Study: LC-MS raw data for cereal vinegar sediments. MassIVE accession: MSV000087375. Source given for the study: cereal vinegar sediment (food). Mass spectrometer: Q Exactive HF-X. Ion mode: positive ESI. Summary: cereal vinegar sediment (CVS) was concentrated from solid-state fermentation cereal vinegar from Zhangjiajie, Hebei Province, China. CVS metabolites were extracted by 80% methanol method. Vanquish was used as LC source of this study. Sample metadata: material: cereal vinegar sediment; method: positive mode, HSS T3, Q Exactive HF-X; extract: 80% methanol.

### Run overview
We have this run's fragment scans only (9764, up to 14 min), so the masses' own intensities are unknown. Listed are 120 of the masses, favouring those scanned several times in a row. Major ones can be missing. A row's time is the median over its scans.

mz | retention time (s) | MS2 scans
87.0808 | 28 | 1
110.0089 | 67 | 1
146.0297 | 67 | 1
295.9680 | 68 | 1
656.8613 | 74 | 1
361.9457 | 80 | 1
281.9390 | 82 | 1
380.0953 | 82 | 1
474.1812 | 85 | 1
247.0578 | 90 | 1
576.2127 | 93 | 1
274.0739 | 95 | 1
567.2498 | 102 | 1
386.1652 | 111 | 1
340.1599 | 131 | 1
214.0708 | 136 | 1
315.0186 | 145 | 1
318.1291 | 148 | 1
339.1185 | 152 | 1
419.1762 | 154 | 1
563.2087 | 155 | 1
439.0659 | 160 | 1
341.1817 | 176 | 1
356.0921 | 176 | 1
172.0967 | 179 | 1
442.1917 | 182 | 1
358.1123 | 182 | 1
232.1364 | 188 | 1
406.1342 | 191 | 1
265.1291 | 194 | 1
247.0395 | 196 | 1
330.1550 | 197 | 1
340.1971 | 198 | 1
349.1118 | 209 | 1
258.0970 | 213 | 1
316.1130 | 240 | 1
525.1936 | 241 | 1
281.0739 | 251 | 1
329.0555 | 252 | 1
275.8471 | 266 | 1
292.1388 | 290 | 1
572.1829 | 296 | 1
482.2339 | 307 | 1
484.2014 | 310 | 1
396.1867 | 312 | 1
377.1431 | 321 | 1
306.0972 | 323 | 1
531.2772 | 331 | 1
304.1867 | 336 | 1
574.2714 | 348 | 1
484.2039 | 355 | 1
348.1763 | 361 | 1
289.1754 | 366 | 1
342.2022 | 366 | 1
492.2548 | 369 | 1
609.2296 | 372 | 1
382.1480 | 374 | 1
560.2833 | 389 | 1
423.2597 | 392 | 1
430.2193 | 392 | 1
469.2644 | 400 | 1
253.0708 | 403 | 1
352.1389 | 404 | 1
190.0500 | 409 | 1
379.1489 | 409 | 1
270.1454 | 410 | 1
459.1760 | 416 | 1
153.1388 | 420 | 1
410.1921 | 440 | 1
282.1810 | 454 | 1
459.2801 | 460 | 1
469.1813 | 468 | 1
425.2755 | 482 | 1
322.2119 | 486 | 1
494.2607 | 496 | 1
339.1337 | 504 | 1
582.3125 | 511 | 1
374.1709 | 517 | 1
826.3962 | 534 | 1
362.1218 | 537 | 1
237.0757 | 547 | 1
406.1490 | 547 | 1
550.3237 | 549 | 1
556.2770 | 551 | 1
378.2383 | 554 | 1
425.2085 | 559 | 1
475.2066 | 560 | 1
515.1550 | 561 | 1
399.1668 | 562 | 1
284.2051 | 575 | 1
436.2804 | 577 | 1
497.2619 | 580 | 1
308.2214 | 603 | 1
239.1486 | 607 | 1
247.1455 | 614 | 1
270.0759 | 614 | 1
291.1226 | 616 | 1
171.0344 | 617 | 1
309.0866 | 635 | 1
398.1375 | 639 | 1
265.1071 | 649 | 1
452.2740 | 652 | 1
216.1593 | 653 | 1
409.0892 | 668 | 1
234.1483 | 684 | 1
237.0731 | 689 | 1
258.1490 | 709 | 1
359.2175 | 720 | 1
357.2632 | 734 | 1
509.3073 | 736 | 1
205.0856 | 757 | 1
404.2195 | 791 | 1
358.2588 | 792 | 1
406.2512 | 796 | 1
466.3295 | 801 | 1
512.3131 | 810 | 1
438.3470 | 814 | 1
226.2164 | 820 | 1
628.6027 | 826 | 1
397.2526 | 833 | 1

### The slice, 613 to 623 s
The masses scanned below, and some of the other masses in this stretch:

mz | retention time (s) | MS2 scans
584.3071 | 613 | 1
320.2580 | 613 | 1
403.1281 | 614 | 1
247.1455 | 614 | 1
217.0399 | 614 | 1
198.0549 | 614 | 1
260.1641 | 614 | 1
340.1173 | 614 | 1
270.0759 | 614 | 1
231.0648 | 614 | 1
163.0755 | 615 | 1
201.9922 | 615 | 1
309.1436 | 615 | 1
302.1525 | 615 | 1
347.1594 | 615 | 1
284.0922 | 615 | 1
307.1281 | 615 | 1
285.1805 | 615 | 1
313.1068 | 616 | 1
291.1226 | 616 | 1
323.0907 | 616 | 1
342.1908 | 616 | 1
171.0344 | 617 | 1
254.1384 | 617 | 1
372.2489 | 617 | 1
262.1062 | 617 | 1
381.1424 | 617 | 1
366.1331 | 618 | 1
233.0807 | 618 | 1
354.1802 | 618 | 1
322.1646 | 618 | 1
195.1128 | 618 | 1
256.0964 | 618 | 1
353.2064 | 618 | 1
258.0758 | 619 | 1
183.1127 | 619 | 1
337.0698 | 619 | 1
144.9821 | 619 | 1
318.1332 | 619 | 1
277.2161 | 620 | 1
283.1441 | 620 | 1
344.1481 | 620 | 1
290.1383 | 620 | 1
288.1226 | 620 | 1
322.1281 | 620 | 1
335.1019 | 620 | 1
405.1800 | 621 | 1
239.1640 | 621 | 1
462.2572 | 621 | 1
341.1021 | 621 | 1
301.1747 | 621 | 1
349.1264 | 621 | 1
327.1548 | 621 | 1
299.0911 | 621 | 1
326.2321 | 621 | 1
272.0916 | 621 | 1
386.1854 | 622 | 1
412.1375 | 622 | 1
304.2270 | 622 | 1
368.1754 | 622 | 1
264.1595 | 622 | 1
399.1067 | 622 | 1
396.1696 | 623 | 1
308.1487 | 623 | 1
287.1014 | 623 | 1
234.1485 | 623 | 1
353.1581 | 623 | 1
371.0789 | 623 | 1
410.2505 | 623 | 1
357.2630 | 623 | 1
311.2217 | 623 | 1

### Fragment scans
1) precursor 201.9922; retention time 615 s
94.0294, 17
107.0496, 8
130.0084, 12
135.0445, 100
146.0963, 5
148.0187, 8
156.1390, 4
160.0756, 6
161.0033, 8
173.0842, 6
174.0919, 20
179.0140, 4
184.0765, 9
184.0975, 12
Fragments with one fitting formula: 94.0294 C5H4NO+. No formula scored well. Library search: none.

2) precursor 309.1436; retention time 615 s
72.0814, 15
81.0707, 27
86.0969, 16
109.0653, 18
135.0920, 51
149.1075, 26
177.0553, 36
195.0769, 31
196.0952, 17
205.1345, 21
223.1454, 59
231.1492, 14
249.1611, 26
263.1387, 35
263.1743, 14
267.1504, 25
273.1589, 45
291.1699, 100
Ion formula probably C15H21N2O5+. This scan alone may not settle the call.
Assigned peaks: 223.1454 = C12H19N2O2+ loss of C3H2O3; 205.1345 = C12H17N2O+; 195.0769 = C9H11N2O3+; 177.0553 = C10H9O3+; 149.1075 = C9H13N2+; 135.0920 = C8H11N2+; 109.0653 = C7H9O+; 86.0969 = C5H12N+; 81.0707 = C6H9+; 72.0814 = C4H10N+

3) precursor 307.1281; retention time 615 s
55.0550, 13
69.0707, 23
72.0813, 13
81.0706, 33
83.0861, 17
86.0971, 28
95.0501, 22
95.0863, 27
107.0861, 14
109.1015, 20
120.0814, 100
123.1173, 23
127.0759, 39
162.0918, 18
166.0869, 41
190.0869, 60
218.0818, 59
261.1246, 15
Ion formula probably C15H19N2O5+. This ion alone may not settle the call.
Assigned peaks: 261.1246 = C14H17N2O3+ loss of CH2O2; 218.0818 = C12H12NO3+ loss of C3H7NO2; 190.0869 = C11H12NO2+; 166.0869 = C9H12NO2+; 162.0918 = C10H12NO+; 127.0759 = C7H11O2+; 123.1173 = C9H15+; 120.0814 = C8H10N+; 109.1015 = C8H13+; 107.0861 = C8H11+; 95.0863 = C7H11+; 95.0501 = C6H7O+; 86.0971 = C5H12N+; 83.0861 = C6H11+; 81.0706 = C6H9+; 72.0813 = C4H10N+; 69.0707 = C5H9+; 55.0550 = C4H7+

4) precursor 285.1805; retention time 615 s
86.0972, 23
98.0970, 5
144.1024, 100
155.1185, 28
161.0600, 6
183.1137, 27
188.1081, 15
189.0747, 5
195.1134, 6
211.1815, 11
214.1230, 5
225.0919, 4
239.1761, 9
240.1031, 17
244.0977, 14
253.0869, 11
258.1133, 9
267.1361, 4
The ion is C14H25N2O4+.
Assigned peaks: 239.1761 = C13H23N2O2+ loss of CH2O2; 214.1230 = C14H16NO+; 211.1815 = C12H23N2O+ loss of C2H2O3; 195.1134 = C10H15N2O2+ loss of C4H10O2; 188.1081 = C12H14NO+; 183.1137 = C9H15N2O2+; 155.1185 = C8H15N2O+; 144.1024 = C7H14NO2+; 98.0970 = C6H12N+; 86.0972 = C5H12N+

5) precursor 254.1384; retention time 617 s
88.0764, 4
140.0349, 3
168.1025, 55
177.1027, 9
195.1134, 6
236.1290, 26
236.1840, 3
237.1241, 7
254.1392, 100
The ion is C13H20NO4+.
Assigned peaks: 254.1392 = C13H20NO4+ precursor; 236.1290 = C13H18NO3+ loss of H2O; 168.1025 = C9H14NO2+ loss of C4H6O2; 140.0349 = C6H6NO3+; 88.0764 = C4H10NO+

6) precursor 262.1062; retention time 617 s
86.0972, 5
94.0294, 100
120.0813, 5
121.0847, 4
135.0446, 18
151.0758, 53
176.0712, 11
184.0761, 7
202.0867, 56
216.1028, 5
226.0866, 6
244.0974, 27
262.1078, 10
Ion formula probably C14H16NO4+. May be an in-source fragment.
Assigned peaks: 262.1078 = C14H16NO4+ precursor; 244.0974 = C14H14NO3+ loss of H2O; 226.0866 = C14H12NO2+ loss of 2 H2O; 216.1028 = C13H14NO2+ loss of CH2O2; 202.0867 = C12H12NO2+ loss of C2H4O2; 184.0761 = C12H10NO+ loss of C2H6O3; 176.0712 = C10H10NO2+ loss of C4H6O2; 151.0758 = C9H11O2+; 135.0446 = C8H7O2+; 120.0813 = C8H10N+; 94.0294 = C5H4NO+

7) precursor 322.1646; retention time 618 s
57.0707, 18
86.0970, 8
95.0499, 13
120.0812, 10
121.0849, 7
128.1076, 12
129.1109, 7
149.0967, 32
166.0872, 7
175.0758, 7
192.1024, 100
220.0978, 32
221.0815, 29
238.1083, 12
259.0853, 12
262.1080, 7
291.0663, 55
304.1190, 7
Ion formula probably C17H24NO5+. The call may need more than this one scan.
Assigned peaks: 262.1080 = C14H16NO4+ loss of C3H8O; 238.1083 = C12H16NO4+ loss of C5H8O; 221.0815 = C12H13O4+; 220.0978 = C12H14NO3+; 192.1024 = C11H14NO2+; 175.0758 = C11H11O2+; 166.0872 = C9H12NO2+; 149.0967 = C10H13O+; 128.1076 = C7H14NO+; 120.0812 = C8H10N+; 95.0499 = C6H7O+; 86.0970 = C5H12N+; 57.0707 = C4H9+

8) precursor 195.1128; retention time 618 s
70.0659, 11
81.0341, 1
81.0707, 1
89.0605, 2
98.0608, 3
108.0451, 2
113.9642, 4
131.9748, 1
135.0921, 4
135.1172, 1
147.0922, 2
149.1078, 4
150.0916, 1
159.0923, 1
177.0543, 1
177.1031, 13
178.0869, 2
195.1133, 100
The ion is C10H15N2O2+.
Assigned peaks: 195.1133 = C10H15N2O2+ precursor; 178.0869 = C10H12NO2+ loss of NH3; 177.1031 = C10H13N2O+ loss of H2O; 159.0923 = C10H11N2+ loss of 2 H2O; 150.0916 = C9H12NO+ loss of CH3NO; 149.1078 = C9H13N2+ loss of CH2O2; 147.0922 = C9H11N2+ loss of CH4O2; 135.0921 = C8H11N2+ loss of C2H4O2; 108.0451 = C6H6NO+ loss of C4H9NO; 98.0608 = C5H8NO+ loss of C5H7NO; 81.0707 = C6H9+; 81.0341 = C5H5O+; 70.0659 = C4H8N+

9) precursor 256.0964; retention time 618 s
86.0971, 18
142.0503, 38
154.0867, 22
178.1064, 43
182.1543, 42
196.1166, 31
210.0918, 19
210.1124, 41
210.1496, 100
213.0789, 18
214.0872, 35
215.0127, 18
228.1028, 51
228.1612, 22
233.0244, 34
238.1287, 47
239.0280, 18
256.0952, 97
Ion formula probably C15H14NO3+.

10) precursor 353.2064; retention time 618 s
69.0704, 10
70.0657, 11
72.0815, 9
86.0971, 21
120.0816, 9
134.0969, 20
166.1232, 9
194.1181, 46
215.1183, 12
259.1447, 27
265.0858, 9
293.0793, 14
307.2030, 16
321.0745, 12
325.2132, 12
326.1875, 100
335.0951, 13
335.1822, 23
Ion formula probably C18H29N2O5+. The call may need more than this one scan.

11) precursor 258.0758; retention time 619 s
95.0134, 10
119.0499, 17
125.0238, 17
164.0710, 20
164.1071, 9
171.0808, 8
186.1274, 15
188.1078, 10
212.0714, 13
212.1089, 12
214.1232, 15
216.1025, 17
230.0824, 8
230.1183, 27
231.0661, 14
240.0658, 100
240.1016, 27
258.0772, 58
The ion is C14H12NO4+.
Assigned peaks: 258.0772 = C14H12NO4+ precursor; 240.0658 = C14H10NO3+ loss of H2O; 231.0661 = C13H11O4+ loss of HCN; 230.0824 = C13H12NO3+ loss of CO; 212.0714 = C13H10NO2+ loss of CH2O2; 171.0808 = C12H11O+ loss of C2HNO3; 125.0238 = C6H5O3+; 119.0499 = C8H7O+; 95.0134 = C5H3O2+

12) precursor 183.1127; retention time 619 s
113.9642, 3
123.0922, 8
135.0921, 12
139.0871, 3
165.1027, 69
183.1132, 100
The ion is C9H15N2O2+.
Assigned peaks: 183.1132 = C9H15N2O2+ precursor; 165.1027 = C9H13N2O+ loss of H2O; 139.0871 = C7H11N2O+ loss of C2H4O; 135.0921 = C8H11N2+ loss of CH4O2; 123.0922 = C7H11N2+ loss of C2H4O2

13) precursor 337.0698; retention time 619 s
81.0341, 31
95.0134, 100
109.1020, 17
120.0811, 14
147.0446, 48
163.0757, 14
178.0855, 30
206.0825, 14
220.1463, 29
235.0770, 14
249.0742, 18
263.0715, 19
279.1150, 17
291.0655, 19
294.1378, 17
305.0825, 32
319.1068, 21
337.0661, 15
Precursor loses CH2O2 to 291.0655, C2H2O3 to 263.0715. Fragments with one fitting formula: 120.0811 C8H10N+, 109.1020 C8H13+, 95.0134 C5H3O2+, 81.0341 C5H5O+. Candidate ion formulas, none certain: C14H14ClN4O4+, score 0.28. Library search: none.

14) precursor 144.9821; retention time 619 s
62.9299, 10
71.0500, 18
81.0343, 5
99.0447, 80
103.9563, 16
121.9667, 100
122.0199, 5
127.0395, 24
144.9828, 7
No formula scored well. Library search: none.

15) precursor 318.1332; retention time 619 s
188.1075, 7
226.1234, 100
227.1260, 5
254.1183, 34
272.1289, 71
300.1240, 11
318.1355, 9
Ion C17H20NO5+, likely [M+H]+ of C17H19NO5; structure open.
Assigned peaks: 318.1355 = C17H20NO5+ precursor; 300.1240 = C17H18NO4+ loss of H2O; 272.1289 = C16H18NO3+ loss of CH2O2; 254.1183 = C16H16NO2+ loss of CH2O2 + H2O; 226.1234 = C15H16NO+ loss of C2H4O4; 188.1075 = C12H14NO+

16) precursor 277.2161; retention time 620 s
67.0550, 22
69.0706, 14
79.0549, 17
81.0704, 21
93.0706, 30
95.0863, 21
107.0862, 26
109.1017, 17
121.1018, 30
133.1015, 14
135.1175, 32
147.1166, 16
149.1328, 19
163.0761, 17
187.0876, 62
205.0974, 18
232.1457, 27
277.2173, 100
Fragments with one fitting formula: 149.1328 C11H17+, 135.1175 C10H15+, 133.1015 C10H13+, 121.1018 C9H13+, 109.1017 C8H13+, 107.0862 C8H11+, 95.0863 C7H11+, 93.0706 C7H9+, 81.0704 C6H9+, 79.0549 C6H7+, 69.0706 C5H9+, 67.0550 C5H7+. No formula scored well. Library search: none.

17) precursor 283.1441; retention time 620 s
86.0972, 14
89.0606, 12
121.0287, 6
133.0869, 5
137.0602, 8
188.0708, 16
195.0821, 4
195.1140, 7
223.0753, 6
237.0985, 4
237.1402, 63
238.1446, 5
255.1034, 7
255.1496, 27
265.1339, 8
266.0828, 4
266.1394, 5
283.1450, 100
The ion is C17H19N2O2+.
Assigned peaks: 283.1450 = C17H19N2O2+ precursor; 265.1339 = C17H17N2O+ loss of H2O; 255.1496 = C16H19N2O+ loss of CO; 237.1402 = C16H17N2+ loss of CH2O2; 195.1140 = C10H15N2O2+ loss of C7H4; 195.0821 = C14H11O+ loss of C3H8N2O; 188.0708 = C11H10NO2+ loss of C6H9N; 137.0602 = C8H9O2+; 121.0287 = C7H5O2+; 86.0972 = C5H12N+

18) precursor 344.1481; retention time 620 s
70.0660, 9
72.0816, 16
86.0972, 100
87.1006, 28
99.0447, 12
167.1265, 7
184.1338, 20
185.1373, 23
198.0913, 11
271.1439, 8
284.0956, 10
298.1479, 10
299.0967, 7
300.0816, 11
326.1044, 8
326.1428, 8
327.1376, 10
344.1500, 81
Precursor loses C6H10O4 to 198.0913. Fragments with one fitting formula: 99.0447 C5H7O2+, 86.0972 C5H12N+, 72.0816 C4H10N+, 70.0660 C4H8N+. Candidate ion formulas, none certain: C19H22NO5+, score 0.14. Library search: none.

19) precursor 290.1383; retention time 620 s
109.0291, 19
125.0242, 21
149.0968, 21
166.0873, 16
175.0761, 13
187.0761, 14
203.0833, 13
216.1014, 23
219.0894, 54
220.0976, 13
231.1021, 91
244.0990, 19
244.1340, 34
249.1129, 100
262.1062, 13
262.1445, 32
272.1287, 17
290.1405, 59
The ion is C16H20NO4+.
Assigned peaks: 290.1405 = C16H20NO4+ precursor; 272.1287 = C16H18NO3+ loss of H2O; 262.1445 = C15H20NO3+ loss of CO; 249.1129 = C14H17O4+ loss of C2H3N; 244.1340 = C15H18NO2+ loss of CH2O2; 231.1021 = C14H15O3+ loss of C2H5NO; 220.0976 = C12H14NO3+ loss of C4H6O; 219.0894 = C12H13NO3+•; 187.0761 = C12H11O2+; 175.0761 = C11H11O2+; 166.0873 = C9H12NO2+; 149.0968 = C10H13O+; 125.0242 = C6H5O3+; 109.0291 = C6H5O2+

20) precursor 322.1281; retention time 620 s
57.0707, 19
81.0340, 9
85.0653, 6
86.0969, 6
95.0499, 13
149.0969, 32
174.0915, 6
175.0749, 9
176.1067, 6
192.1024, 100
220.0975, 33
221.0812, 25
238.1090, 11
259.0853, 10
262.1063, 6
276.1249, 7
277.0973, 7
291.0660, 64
Ion C16H20NO6+, likely [M+H]+ of C16H19NO6; structure open.
Assigned peaks: 276.1249 = C15H18NO4+ loss of CH2O2; 238.1090 = C12H16NO4+ loss of C4H4O2; 221.0812 = C12H13O4+; 220.0975 = C12H14NO3+; 192.1024 = C11H14NO2+; 174.0915 = C11H12NO+; 149.0969 = C10H13O+; 95.0499 = C6H7O+; 86.0969 = C5H12N+; 85.0653 = C5H9O+; 81.0340 = C5H5O+; 57.0707 = C4H9+

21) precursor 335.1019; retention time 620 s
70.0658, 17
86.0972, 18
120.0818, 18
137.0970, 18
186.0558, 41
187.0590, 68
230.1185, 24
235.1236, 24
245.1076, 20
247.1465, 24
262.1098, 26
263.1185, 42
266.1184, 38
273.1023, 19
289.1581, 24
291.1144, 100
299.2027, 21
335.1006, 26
Precursor loses CO2 to 291.1144. Fragments with one fitting formula: 137.0970 C9H13O+, 120.0818 C8H10N+, 86.0972 C5H12N+, 70.0658 C4H8N+. Candidate ion formulas, none certain: C11H19N4O6S+, score 0.12. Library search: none.

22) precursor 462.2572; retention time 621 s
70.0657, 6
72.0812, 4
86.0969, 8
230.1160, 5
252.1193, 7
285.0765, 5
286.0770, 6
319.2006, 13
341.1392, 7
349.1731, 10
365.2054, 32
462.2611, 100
Fragments with one fitting formula: 86.0969 C5H12N+, 72.0812 C4H10N+, 70.0657 C4H8N+. No formula scored well. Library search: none.

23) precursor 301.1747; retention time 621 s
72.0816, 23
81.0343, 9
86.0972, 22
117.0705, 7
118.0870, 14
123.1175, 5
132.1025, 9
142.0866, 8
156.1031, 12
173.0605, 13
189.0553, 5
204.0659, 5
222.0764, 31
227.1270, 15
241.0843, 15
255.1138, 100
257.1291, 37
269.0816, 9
Fragments with one fitting formula: 142.0866 C7H12NO2+, 132.1025 C6H14NO2+, 123.1175 C9H15+, 118.0870 C5H12NO2+, 117.0705 C9H9+, 86.0972 C5H12N+, 81.0343 C5H5O+, 72.0816 C4H10N+. No formula scored well. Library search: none.

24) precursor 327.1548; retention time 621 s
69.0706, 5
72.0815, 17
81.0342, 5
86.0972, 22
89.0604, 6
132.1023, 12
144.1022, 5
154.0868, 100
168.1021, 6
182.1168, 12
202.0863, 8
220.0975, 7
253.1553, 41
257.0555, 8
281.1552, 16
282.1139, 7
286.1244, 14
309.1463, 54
Ion formula probably C15H23N2O6+.
Assigned peaks: 309.1463 = C15H21N2O5+ loss of H2O; 253.1553 = C13H21N2O3+ loss of C2H2O3; 220.0975 = C12H14NO3+; 202.0863 = C12H12NO2+; 168.1021 = C9H14NO2+; 154.0868 = C8H12NO2+; 144.1022 = C7H14NO2+; 132.1023 = C6H14NO2+; 89.0604 = C4H9O2+; 86.0972 = C5H12N+; 81.0342 = C5H5O+; 72.0815 = C4H10N+; 69.0706 = C5H9+

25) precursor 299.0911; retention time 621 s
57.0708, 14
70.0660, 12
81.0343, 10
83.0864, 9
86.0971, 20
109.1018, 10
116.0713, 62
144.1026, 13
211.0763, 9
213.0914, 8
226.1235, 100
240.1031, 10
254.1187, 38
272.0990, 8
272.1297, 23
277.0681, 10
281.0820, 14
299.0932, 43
Precursor loses H2O to 281.0820. Fragments with one fitting formula: 144.1026 C7H14NO2+, 116.0713 C5H10NO2+, 109.1018 C8H13+, 86.0971 C5H12N+, 83.0864 C6H11+, 81.0343 C5H5O+, 70.0660 C4H8N+. No formula scored well. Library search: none.

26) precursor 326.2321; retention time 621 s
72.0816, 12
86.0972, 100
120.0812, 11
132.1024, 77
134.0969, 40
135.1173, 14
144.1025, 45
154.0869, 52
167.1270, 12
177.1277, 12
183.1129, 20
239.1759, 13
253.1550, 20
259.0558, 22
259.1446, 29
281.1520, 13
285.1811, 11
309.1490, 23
Ion C18H32NO4+, likely [M+H]+ of C18H31NO4; structure open. Likely class: Carboxylic acids and derivatives.
Assigned peaks: 177.1277 = C12H17O+; 154.0869 = C8H12NO2+; 144.1025 = C7H14NO2+; 135.1173 = C10H15+; 134.0969 = C9H12N+; 132.1024 = C6H14NO2+; 120.0812 = C8H10N+; 86.0972 = C5H12N+; 72.0816 = C4H10N+

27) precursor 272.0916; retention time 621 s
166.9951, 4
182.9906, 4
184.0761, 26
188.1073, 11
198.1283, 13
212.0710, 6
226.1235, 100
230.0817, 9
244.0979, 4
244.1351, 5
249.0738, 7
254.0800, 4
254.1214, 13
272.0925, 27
Ion formula probably C15H14NO4+. Much of the strong signal is not assigned to this ion.

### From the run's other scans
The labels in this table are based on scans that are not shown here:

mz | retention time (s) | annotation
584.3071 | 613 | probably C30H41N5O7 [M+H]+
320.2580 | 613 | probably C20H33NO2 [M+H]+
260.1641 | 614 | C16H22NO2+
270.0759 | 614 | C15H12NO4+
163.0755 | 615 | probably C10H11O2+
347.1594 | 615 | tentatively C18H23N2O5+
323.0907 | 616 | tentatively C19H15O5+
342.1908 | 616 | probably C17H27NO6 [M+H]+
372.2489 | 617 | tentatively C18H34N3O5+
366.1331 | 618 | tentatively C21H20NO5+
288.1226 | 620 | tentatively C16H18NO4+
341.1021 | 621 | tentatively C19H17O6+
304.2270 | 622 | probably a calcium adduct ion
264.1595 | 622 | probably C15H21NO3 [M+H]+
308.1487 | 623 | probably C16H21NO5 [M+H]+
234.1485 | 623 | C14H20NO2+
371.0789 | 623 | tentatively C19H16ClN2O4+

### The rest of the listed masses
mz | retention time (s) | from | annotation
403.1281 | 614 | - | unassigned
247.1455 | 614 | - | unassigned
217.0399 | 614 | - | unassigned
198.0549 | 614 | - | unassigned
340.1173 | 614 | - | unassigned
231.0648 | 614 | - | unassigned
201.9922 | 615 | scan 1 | unassigned
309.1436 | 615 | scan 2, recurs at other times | tentatively C15H21N2O5+ (perhaps background, or a peak's tail)
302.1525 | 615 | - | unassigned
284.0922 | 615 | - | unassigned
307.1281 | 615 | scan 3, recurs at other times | tentatively C15H19N2O5+ (perhaps background, or a peak's tail)
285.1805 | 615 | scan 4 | C14H25N2O4+
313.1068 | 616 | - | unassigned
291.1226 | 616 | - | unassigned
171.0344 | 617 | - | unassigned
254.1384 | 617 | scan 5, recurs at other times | C13H20NO4+ (perhaps background, or a peak's tail)
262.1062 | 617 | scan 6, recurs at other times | tentatively C14H16NO4+ (perhaps background, or a peak's tail)
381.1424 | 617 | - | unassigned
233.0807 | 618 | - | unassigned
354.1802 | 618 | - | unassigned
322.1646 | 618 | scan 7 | tentatively C17H24NO5+
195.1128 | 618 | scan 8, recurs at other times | C10H15N2O2+ (perhaps background, or a peak's tail)
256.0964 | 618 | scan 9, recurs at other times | tentatively C15H14NO3+ (perhaps background, or a peak's tail)
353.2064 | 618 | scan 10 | tentatively C18H29N2O5+
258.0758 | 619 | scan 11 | C14H12NO4+
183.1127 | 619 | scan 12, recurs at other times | C9H15N2O2+ (perhaps background, or a peak's tail)
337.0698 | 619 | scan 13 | unassigned
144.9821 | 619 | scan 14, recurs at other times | unassigned (perhaps background, or a peak's tail)
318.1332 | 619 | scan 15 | probably C17H19NO5 [M+H]+
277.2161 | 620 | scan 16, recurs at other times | unassigned (perhaps background, or a peak's tail)
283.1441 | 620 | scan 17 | C17H19N2O2+
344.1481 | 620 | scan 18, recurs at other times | unassigned (perhaps background, or a peak's tail)
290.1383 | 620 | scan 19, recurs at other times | C16H20NO4+ (perhaps background, or a peak's tail)
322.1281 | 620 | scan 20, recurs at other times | probably C16H19NO6 [M+H]+ (perhaps background, or a peak's tail)
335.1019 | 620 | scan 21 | unassigned
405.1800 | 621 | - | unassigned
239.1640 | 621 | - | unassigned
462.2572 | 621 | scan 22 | unassigned
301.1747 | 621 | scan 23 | unassigned
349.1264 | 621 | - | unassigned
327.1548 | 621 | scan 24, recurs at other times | tentatively C15H23N2O6+ (perhaps background, or a peak's tail)
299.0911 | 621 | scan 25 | unassigned
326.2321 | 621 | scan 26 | probably C18H31NO4 [M+H]+
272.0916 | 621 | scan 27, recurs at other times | tentatively C15H14NO4+ (the spectrum may be mixed) (perhaps background, or a peak's tail)
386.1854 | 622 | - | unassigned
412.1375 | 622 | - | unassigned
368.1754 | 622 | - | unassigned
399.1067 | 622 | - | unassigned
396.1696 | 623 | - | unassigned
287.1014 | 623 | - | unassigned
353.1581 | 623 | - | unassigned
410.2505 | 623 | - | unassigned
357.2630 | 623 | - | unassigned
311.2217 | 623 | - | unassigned